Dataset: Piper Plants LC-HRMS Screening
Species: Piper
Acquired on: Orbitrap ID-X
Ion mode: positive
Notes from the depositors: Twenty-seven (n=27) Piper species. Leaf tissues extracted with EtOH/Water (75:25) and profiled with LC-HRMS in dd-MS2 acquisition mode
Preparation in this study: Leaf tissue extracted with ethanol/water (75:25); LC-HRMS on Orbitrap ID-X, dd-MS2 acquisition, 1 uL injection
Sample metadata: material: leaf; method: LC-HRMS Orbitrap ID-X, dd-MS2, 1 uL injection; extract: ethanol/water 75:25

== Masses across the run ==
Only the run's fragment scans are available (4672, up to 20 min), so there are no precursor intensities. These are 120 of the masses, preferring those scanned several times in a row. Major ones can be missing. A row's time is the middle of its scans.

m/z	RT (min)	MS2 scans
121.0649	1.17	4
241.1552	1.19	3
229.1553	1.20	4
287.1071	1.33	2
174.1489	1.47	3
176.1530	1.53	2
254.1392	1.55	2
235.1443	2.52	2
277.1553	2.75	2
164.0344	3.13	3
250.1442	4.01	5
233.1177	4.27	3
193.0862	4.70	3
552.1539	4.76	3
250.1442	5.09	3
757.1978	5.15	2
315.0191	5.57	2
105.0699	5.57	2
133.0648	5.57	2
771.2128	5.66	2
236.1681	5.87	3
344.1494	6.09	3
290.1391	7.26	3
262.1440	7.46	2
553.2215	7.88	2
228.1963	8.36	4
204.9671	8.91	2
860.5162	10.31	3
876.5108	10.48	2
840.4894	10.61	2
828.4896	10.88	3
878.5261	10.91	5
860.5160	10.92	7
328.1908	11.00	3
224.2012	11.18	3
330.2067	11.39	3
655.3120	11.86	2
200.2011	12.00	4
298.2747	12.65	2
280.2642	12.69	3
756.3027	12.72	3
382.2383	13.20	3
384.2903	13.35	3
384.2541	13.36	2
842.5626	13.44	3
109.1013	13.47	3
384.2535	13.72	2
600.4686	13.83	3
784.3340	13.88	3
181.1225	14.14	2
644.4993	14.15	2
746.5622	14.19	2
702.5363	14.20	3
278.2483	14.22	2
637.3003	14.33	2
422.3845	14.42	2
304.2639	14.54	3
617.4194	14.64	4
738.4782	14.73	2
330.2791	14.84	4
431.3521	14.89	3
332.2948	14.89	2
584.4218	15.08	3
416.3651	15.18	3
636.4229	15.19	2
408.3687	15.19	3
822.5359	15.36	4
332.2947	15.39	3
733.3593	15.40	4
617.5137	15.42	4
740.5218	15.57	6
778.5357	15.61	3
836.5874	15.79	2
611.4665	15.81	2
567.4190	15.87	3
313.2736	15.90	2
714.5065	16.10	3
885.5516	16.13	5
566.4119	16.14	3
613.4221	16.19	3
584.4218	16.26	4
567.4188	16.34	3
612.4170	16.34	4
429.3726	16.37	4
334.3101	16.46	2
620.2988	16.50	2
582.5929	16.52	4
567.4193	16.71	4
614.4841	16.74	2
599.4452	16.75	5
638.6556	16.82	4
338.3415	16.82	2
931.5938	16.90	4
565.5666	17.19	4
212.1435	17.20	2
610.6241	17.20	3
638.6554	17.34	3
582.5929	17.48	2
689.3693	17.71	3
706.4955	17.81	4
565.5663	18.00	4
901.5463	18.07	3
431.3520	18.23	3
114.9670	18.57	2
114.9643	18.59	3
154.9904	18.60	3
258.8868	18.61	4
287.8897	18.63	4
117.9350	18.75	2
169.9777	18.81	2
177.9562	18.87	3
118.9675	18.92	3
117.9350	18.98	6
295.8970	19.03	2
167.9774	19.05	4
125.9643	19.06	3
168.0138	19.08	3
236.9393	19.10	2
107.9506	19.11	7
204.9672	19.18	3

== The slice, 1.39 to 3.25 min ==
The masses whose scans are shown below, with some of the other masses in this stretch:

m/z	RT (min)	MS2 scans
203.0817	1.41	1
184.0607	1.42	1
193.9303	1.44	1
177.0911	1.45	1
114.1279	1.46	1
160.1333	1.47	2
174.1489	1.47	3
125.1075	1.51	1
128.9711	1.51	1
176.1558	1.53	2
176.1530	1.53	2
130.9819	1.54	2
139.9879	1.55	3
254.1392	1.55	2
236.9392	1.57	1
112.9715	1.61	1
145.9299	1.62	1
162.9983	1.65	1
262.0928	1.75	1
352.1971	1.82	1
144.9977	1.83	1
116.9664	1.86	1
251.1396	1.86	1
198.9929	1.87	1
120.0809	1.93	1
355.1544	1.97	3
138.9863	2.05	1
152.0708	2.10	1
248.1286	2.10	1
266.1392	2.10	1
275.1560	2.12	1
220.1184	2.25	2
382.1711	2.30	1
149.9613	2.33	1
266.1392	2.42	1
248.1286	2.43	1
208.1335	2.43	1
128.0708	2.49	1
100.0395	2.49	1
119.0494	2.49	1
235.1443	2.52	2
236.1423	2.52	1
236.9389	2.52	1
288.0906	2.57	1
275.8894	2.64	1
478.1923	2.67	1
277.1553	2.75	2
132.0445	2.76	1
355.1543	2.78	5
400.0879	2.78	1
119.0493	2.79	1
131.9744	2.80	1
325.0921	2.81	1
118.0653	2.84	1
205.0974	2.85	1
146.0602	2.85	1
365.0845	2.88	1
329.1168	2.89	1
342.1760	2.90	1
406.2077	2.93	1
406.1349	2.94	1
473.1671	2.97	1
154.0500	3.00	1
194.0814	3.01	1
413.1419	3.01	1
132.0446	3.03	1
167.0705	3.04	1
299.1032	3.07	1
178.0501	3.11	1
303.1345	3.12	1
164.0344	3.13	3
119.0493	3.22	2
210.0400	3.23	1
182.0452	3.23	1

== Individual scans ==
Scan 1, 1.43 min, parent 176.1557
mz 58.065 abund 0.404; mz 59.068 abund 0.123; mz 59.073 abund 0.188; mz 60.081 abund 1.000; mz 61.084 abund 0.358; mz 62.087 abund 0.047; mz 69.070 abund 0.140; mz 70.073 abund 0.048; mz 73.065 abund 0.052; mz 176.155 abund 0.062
The ion is C9H20NO2+. The selected precursor is its M+2 isotope peak.

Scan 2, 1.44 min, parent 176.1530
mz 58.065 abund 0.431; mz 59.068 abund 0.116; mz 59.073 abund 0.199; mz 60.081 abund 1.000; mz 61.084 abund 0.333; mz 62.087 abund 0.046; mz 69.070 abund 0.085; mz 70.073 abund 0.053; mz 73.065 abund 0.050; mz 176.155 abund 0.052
Not annotated.

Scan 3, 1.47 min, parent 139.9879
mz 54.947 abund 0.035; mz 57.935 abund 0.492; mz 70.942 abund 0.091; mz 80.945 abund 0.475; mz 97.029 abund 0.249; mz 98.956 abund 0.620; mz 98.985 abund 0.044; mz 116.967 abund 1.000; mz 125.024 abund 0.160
Reads as inorganic or metal-containing ion. This scan alone may not settle the call.

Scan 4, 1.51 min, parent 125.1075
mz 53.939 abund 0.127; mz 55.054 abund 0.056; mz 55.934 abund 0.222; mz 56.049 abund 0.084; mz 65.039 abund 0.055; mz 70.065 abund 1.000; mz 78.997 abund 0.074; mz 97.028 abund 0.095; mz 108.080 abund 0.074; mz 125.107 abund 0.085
The ion is C7H13N2+.
Fragment ions:
55.054 = C4H7+ loss of C3H6N2
56.049 = C3H6N+ loss of C4H7N
65.039 = C5H5+ loss of C2H8N2
70.065 = C4H8N+ loss of C3H5N
108.080 = C7H10N+ loss of NH3
125.107 = C7H13N2+ (precursor)

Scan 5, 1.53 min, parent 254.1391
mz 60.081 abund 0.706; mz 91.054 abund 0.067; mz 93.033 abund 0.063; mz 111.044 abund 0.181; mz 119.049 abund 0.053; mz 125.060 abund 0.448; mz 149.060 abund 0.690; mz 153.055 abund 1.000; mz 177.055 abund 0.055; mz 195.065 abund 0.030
The ion is C13H20NO4+.
Fragment ions:
60.081 = C3H10N+
91.054 = C7H7+
93.033 = C6H5O+
111.044 = C6H7O2+
119.049 = C8H7O+
125.060 = C7H9O2+
149.060 = C9H9O2+
153.055 = C8H9O3+
177.055 = C10H9O3+

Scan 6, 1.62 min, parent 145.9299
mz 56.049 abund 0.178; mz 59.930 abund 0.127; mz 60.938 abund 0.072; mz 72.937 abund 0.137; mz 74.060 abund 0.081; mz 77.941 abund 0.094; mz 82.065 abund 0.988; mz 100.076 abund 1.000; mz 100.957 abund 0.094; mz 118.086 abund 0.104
Reads as inorganic or metal-containing ion.

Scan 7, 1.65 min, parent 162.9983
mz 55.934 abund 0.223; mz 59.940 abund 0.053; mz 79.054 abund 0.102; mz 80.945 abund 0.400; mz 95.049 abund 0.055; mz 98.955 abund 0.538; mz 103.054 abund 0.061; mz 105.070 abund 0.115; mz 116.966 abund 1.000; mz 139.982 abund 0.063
Reads as inorganic or metal-containing ion.

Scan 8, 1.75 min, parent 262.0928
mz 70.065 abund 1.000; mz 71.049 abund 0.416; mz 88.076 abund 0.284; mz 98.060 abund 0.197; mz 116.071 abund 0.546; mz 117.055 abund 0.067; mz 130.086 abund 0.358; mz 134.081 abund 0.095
Likely formula C10H15NO7 ([M+H]+, ion C10H16NO7+).
Fragment ions:
70.065 = C4H8N+
71.049 = C4H7O+
88.076 = C4H10NO+
98.060 = C5H8NO+
116.071 = C5H10NO2+
117.055 = C5H9O3+
130.086 = C6H12NO2+
134.081 = C5H12NO3+

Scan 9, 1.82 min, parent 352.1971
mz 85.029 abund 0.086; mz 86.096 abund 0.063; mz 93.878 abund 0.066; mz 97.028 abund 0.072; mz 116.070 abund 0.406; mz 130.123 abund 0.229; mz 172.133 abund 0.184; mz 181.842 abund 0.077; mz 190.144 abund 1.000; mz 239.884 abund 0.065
Ion formula probably C15H30NO8+.
Fragment ions:
85.029 = C4H5O2+
86.096 = C5H12N+
97.028 = C5H5O2+
116.070 = C5H10NO2+
130.123 = C7H16NO+
172.133 = C9H18NO2+
190.144 = C9H20NO3+

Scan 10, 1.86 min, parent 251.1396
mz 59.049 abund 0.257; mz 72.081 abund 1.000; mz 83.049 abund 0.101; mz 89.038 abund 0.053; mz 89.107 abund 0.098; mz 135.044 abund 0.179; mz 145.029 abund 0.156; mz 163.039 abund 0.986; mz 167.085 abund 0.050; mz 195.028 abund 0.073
Caffeoyl putrescin, NCCCCNC(=O)C=Cc1ccc(O)c(O)c1 or a close isomer (C13H18N2O3, [M+H]+). Likely class: Cinnamic acids and derivatives.
Fragment ions:
59.049 = C3H7O+
72.081 = C4H10N+
83.049 = C5H7O+
89.038 = C7H5+
89.107 = C4H13N2+
135.044 = C8H7O2+
163.039 = C9H7O3+ loss of C4H12N2
Ranked candidates for C13H18N2O3 [M+H]+:
Caffeoyl putrescin, NCCCCNC(=O)C=Cc1ccc(O)c(O)c1 (0.34)
something else (0.66)

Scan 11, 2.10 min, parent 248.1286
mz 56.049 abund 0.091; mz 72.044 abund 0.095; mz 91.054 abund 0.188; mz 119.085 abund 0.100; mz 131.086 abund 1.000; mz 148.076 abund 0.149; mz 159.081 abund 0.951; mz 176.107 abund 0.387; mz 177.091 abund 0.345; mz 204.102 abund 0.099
Likely formula C14H17NO3 ([M+H]+, ion C14H18NO3+).
Fragment ions:
56.049 = C3H6N+
72.044 = C3H6NO+
91.054 = C7H7+
119.085 = C9H11+
131.086 = C10H11+
148.076 = C9H10NO+
159.081 = C11H11O+ loss of C3H7NO2
176.107 = C11H14NO+ loss of C3H4O2
177.091 = C11H13O2+ loss of C3H5NO
204.102 = C12H14NO2+ loss of C2H4O

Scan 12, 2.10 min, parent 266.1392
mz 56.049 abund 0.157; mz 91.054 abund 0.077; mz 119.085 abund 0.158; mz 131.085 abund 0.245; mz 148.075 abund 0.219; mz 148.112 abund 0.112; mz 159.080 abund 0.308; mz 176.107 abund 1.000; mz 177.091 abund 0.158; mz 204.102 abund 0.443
The ion is C14H20NO4+.
Fragment ions:
56.049 = C3H6N+
91.054 = C7H7+
119.085 = C9H11+
131.085 = C10H11+
148.075 = C9H10NO+
148.112 = C10H14N+
159.080 = C11H11O+
176.107 = C11H14NO+ loss of C3H6O3
177.091 = C11H13O2+ loss of C3H7NO2
204.102 = C12H14NO2+ loss of C2H6O2

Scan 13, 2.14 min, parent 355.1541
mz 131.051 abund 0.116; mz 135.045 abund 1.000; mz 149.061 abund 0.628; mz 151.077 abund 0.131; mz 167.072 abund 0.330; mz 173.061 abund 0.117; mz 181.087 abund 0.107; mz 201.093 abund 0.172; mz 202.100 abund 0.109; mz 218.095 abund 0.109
Not annotated.

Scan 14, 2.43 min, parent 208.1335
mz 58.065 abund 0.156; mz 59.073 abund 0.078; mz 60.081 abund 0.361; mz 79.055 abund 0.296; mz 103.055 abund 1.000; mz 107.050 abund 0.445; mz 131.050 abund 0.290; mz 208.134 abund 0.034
The ion is C12H18NO2+.
Fragment ions:
58.065 = C3H8N+
60.081 = C3H10N+
79.055 = C6H7+
103.055 = C8H7+
107.050 = C7H7O+
131.050 = C9H7O+
208.134 = C12H18NO2+ (precursor)

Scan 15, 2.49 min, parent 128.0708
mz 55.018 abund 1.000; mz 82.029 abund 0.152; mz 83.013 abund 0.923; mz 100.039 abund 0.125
Likely formula C6H9NO2 ([M+H]+, ion C6H10NO2+).
Fragment ions:
55.018 = C3H3O+ loss of C3H7NO
82.029 = C4H4NO+ loss of C2H6O
83.013 = C4H3O2+ loss of C2H7N
100.039 = C4H6NO2+ loss of C2H4
Ranked candidates for C6H9NO2 [M+H]+:
N-ethyl-4-oxobut-2-enamide, CCNC(=O)C=CC=O (0.19)
2-ethyl-4H-oxazin-3-one, CCN1OC=CCC1=O (0.06)
something else (0.75)

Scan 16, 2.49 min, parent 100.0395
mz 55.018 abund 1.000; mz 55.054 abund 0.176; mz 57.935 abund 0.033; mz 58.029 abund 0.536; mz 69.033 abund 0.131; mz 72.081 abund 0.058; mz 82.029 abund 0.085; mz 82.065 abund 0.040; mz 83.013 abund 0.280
The ion is C4H6NO2+.
Fragment ions:
55.018 = C3H3O+ loss of CH3NO
58.029 = C2H4NO+ loss of C2H2O
82.029 = C4H4NO+ loss of H2O
83.013 = C4H3O2+ loss of NH3

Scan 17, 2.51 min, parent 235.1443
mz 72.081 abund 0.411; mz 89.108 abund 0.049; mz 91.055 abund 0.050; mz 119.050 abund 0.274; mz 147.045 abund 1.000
Ion formula probably C13H19N2O2+. This scan alone may not settle the call.

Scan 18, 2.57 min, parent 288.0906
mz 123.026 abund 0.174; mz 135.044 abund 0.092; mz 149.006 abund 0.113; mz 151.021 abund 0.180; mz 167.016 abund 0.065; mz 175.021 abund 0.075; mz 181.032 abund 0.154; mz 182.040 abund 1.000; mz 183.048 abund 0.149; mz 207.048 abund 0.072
The ion is C12H18NO5S+.
Fragment ions:
123.026 = C7H7S+
135.044 = C8H7O2+
149.006 = C8H5OS+
151.021 = C8H7OS+
167.016 = C8H7O2S+
175.021 = C10H7OS+
181.032 = C9H9O2S+
182.040 = C9H10O2S+•
183.048 = C9H11O2S+
207.048 = C11H11O2S+

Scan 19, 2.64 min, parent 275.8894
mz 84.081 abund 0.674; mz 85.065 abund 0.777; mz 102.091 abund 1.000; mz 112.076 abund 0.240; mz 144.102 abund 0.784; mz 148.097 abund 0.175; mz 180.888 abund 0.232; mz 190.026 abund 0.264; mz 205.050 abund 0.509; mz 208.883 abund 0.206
No confident match or formula.

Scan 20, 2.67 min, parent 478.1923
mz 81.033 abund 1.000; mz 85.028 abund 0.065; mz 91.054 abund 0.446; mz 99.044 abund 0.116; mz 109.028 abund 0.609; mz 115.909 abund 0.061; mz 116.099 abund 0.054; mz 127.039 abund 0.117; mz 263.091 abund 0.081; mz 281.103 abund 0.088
[M+NH4]+ of C20H28O12; probably O=C(Cc1ccccc1)OCC1OC(OC2OC(CO)C(O)C(O)C2O)C(O)C(O)C1O or a near isomer. Likely class: Organooxygen compounds.
Fragment ions:
81.033 = C5H5O+
85.028 = C4H5O2+
91.054 = C7H7+
99.044 = C5H7O2+
109.028 = C6H5O2+
127.039 = C6H7O3+
Ranked candidates for C20H28O12 [M+NH4]+:
O=C(Cc1ccccc1)OCC1OC(OC2OC(CO)C(O)C(O)C2O)C(O)C(O)C1O (0.07)
O=C(Cc1ccccc1)OCC1OC(OC2(CO)OC(CO)C(O)C2O)C(O)C(O)C1O (0.05)
something else (0.88)

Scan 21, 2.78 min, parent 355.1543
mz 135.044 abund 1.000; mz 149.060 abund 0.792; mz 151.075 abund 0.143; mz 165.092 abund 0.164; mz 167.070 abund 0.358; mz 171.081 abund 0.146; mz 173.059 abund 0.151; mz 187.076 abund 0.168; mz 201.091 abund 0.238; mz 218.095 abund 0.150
Likely formula C21H22O5 ([M+H]+, ion C21H23O5+).
Fragment ions:
135.044 = C8H7O2+
149.060 = C9H9O2+
151.075 = C9H11O2+
165.092 = C10H13O2+
167.070 = C9H11O3+
171.081 = C12H11O+
173.059 = C11H9O2+
187.076 = C12H11O2+
201.091 = C13H13O2+

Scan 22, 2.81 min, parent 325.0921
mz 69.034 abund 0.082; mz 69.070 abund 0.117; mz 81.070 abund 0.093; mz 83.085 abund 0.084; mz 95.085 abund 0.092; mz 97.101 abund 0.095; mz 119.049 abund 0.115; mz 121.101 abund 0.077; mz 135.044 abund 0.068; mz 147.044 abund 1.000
The ion is C15H17O8+.
Fragment ions:
69.034 = C4H5O+
69.070 = C5H9+
81.070 = C6H9+
83.085 = C6H11+
95.085 = C7H11+
97.101 = C7H13+
119.049 = C8H7O+
121.101 = C9H13+
135.044 = C8H7O2+
147.044 = C9H7O2+

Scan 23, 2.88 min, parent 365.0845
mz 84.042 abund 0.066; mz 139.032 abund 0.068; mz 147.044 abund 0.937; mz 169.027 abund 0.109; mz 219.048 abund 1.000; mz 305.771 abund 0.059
Likely formula C15H18O9 ([M+Na]+, ion C15H18NaO9+).
Fragment ions:
147.044 = C9H7O2+
219.048 = C6H12NaO7+
Ranked candidates for C15H18O9 [M+Na]+:
O=C(C=Cc1ccc(O)cc1)OC(=O)C(O)C(O)C(O)C(O)CO (0.09)
O=C(C=Cc1ccc(O)cc1)OC(C(=O)O)C(O)C(O)C(O)CO (in silico) (0.07)
O=C(C=Cc1ccc(O)cc1)OOCC1OC(O)C(O)C(O)C1O (in silico) (0.03)
something else (0.81)

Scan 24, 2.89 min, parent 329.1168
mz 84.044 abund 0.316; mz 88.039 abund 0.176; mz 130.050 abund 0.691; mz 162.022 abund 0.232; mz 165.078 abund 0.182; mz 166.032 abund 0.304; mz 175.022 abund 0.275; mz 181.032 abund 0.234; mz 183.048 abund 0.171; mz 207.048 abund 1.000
Likely formula C14H20N2O5S ([M+H]+, ion C14H21N2O5S+). Likely class: Carboxylic acids and derivatives.
Fragment ions:
84.044 = C4H6NO+
88.039 = C3H6NO2+
130.050 = C5H8NO3+
162.022 = C5H8NO3S+
165.078 = C9H11NO2+•
166.032 = C8H8NOS+
175.022 = C10H7OS+
181.032 = C9H9O2S+
183.048 = C9H11O2S+
207.048 = C11H11O2S+

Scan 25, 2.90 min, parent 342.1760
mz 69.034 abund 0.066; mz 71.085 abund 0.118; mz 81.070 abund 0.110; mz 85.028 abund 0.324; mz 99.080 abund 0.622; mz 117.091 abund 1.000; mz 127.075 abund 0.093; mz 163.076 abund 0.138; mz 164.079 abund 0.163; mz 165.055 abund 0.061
Likely formula C13H24O9 ([M+NH4]+, ion C13H28NO9+).
Fragment ions:
69.034 = C4H5O+
71.085 = C5H11+
81.070 = C6H9+
85.028 = C4H5O2+
99.080 = C6H11O+
117.091 = C6H13O2+
127.075 = C7H11O2+
163.076 = C10H11O2+
165.055 = C9H9O3+

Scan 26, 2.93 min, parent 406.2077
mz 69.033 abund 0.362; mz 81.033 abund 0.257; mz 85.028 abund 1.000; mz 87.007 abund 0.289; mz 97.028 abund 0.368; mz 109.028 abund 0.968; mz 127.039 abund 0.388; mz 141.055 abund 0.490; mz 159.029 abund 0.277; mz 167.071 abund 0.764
The ion is C18H32NO9+.
Fragment ions:
69.033 = C4H5O+
81.033 = C5H5O+
85.028 = C4H5O2+
87.007 = C3H3O3+
97.028 = C5H5O2+
109.028 = C6H5O2+
127.039 = C6H7O3+
141.055 = C7H9O3+
159.029 = C6H7O5+
167.071 = C9H11O3+

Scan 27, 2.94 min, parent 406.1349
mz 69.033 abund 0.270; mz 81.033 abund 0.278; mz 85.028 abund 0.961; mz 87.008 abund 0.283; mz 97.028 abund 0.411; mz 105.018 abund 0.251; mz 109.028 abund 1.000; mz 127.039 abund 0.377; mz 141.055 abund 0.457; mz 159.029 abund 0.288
The ion is C16H24NO11+.
Fragment ions:
69.033 = C4H5O+
81.033 = C5H5O+
85.028 = C4H5O2+
87.008 = C3H3O3+
97.028 = C5H5O2+
105.018 = C3H5O4+
109.028 = C6H5O2+
127.039 = C6H7O3+
141.055 = C7H9O3+
159.029 = C6H7O5+

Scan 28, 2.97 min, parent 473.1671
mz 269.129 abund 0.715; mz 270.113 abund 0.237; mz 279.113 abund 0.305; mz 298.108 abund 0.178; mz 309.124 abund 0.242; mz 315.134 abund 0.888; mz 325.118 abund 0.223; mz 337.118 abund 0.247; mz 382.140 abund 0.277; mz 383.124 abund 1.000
Likely formula C22H24N4O8 ([M+H]+, ion C22H25N4O8+).
Fragment ions:
269.129 = C16H17N2O2+
270.113 = C16H16NO3+
279.113 = C17H15N2O2+
298.108 = C17H16NO4+
309.124 = C18H17N2O3+
315.134 = C17H19N2O4+
325.118 = C18H17N2O4+
337.118 = C19H17N2O4+
382.140 = C20H20N3O5+ loss of C2H5NO3
383.124 = C20H19N2O6+ loss of C2H6N2O2
Ranked candidates for C22H24N4O8 [M+H]+:
NC(=O)C(O)C1NC(=O)C(N)Cc2ccc(O)c(c2)Oc2cccc(c2)CC(C(=O)O)NC1=O (0.32)
NC(=O)C(O)C1N=C(O)C(N)Cc2ccc(O)c(c2)Oc2ccc(cc2)CC(C(=O)O)N=C1O (0.12)
something else (0.56)

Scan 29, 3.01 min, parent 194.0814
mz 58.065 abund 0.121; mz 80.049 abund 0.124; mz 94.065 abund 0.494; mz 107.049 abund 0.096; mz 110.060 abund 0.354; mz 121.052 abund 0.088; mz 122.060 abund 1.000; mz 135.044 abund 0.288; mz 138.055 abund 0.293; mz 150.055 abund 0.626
The ion is C10H12NO3+.
Fragment ions:
58.065 = C3H8N+
80.049 = C5H6N+
94.065 = C6H8N+
107.049 = C7H7O+ loss of C3H5NO2
110.060 = C6H8NO+ loss of C4H4O2
122.060 = C7H8NO+ loss of C3H4O2
135.044 = C8H7O2+ loss of C2H5NO
138.055 = C7H8NO2+ loss of C3H4O
150.055 = C8H8NO2+ loss of C2H4O

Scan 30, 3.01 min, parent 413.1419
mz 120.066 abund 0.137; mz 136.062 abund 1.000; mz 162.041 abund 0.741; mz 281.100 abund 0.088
Likely N6-Threonylcarbamoyladenosine, CC(O)C(NC(=O)Nc1ncnc2c1ncn2C1OC(CO)C(O)C1O)C(=O)O (C15H20N6O8, [M+H]+).
Fragment ions:
120.066 = C4H10NO3+ from *NC(C(=O)O)C(C)O
136.062 = C5H6N5+ protonated adenine
162.041 = C6H4N5O+
Ranked candidates for C15H20N6O8 [M+H]+:
N6-Threonylcarbamoyladenosine, CC(O)C(NC(=O)Nc1ncnc2c1ncn2C1OC(CO)C(O)C1O)C(=O)O (0.76)
something else (0.24)

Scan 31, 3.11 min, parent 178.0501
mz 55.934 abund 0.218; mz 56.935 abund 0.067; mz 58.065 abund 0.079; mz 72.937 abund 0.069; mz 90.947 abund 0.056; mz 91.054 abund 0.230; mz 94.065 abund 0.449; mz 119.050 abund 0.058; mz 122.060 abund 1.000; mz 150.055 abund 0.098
The ion is C9H8NO3+.
Fragment ions:
91.054 = C7H7+ loss of C2HNO3
94.065 = C6H8N+ loss of C3O3
119.050 = C8H7O+ loss of CHNO2
122.060 = C7H8NO+ loss of C2O2
150.055 = C8H8NO2+ loss of CO

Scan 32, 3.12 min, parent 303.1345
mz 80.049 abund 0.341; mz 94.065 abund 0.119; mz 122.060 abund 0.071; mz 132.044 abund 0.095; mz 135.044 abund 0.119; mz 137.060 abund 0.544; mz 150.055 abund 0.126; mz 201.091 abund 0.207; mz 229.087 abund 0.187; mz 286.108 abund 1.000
The ion is C16H19N2O4+.
Fragment ions:
80.049 = C5H6N+
94.065 = C6H8N+
122.060 = C7H8NO+
132.044 = C8H6NO+
135.044 = C8H7O2+
137.060 = C8H9O2+
150.055 = C8H8NO2+
201.091 = C13H13O2+
229.087 = C14H13O3+ loss of C2H6N2O
286.108 = C16H16NO4+ loss of NH3

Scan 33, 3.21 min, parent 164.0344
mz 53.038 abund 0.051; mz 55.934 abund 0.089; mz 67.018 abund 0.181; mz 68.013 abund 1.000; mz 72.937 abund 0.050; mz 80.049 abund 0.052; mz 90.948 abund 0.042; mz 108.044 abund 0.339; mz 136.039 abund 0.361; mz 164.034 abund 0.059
The ion is C8H6NO3+.
Fragment ions:
67.018 = C4H3O+ loss of C4H3NO2
68.013 = C3H2NO+ loss of C5H4O2
80.049 = C5H6N+ loss of C3O3
108.044 = C6H6NO+ loss of C2O2
136.039 = C7H6NO2+ loss of CO
164.034 = C8H6NO3+ (precursor)

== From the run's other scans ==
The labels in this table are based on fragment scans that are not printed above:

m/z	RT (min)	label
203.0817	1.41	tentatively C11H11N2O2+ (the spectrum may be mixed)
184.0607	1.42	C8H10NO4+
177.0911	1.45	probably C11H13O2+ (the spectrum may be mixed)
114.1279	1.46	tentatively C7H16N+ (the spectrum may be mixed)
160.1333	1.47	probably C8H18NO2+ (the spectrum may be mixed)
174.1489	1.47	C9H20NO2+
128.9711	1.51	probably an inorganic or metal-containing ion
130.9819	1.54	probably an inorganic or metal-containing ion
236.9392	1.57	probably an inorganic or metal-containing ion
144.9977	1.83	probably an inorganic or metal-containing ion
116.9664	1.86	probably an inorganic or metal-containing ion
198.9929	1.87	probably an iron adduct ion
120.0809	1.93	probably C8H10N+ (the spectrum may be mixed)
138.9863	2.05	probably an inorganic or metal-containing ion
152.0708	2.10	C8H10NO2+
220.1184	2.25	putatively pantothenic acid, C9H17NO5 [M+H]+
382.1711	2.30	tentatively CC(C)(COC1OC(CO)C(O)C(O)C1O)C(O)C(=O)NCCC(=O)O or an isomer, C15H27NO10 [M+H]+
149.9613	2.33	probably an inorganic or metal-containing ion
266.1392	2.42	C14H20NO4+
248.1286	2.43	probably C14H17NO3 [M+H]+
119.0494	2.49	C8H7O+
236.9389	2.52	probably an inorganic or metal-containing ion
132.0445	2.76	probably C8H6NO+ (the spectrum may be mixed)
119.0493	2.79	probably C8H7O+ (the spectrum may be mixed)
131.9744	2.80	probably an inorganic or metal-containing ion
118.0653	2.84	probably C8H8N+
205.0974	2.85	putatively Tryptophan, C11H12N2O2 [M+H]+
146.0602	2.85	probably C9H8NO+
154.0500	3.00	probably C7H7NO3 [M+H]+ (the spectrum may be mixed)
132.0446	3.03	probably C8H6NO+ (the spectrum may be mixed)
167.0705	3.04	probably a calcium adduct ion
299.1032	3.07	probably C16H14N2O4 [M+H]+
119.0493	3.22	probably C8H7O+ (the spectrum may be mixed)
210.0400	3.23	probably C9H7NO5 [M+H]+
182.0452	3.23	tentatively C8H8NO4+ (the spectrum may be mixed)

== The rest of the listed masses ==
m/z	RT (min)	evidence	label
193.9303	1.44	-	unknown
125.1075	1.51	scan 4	C7H13N2+
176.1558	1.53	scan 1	perhaps an isotope peak of C9H20NO2+
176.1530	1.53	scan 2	unknown
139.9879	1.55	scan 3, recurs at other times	probably an inorganic or metal-containing ion (perhaps background, or a peak's tail)
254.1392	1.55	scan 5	C13H20NO4+
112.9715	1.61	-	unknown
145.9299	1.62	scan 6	probably an inorganic or metal-containing ion
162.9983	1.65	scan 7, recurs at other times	probably an inorganic or metal-containing ion (perhaps background, or a peak's tail)
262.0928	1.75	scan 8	probably C10H15NO7 [M+H]+
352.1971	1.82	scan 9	tentatively C15H30NO8+
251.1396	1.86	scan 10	Caffeoyl putrescin or an isomer, C13H18N2O3 [M+H]+
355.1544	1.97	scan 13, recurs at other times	unknown (perhaps background, or a peak's tail)
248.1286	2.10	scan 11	probably C14H17NO3 [M+H]+
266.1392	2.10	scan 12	C14H20NO4+
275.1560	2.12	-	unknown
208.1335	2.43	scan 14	C12H18NO2+
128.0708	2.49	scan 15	probably C6H9NO2 [M+H]+
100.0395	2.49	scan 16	C4H6NO2+
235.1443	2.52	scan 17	tentatively C13H19N2O2+
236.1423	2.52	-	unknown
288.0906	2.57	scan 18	C12H18NO5S+
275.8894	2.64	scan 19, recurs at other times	unknown (perhaps background, or a peak's tail)
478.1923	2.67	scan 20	likely O=C(Cc1ccccc1)OCC1OC(OC2OC(CO)C(O)C(O)C2O)C(O)C(O)C1O or an isomer, C20H28O12 [M+NH4]+
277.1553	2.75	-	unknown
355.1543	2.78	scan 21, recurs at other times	probably C21H22O5 [M+H]+ (perhaps background, or a peak's tail)
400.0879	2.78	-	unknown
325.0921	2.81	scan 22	C15H17O8+
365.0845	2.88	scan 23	probably C15H18O9 [M+Na]+
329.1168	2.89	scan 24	probably C14H20N2O5S [M+H]+
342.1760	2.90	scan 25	probably C13H24O9 [M+NH4]+
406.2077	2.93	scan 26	C18H32NO9+
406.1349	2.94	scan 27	C16H24NO11+
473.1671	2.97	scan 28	probably C22H24N4O8 [M+H]+
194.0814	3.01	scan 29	C10H12NO3+
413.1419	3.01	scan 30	likely N6-Threonylcarbamoyladenosine, C15H20N6O8 [M+H]+
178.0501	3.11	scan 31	C9H8NO3+
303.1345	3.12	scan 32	C16H19N2O4+
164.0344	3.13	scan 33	C8H6NO3+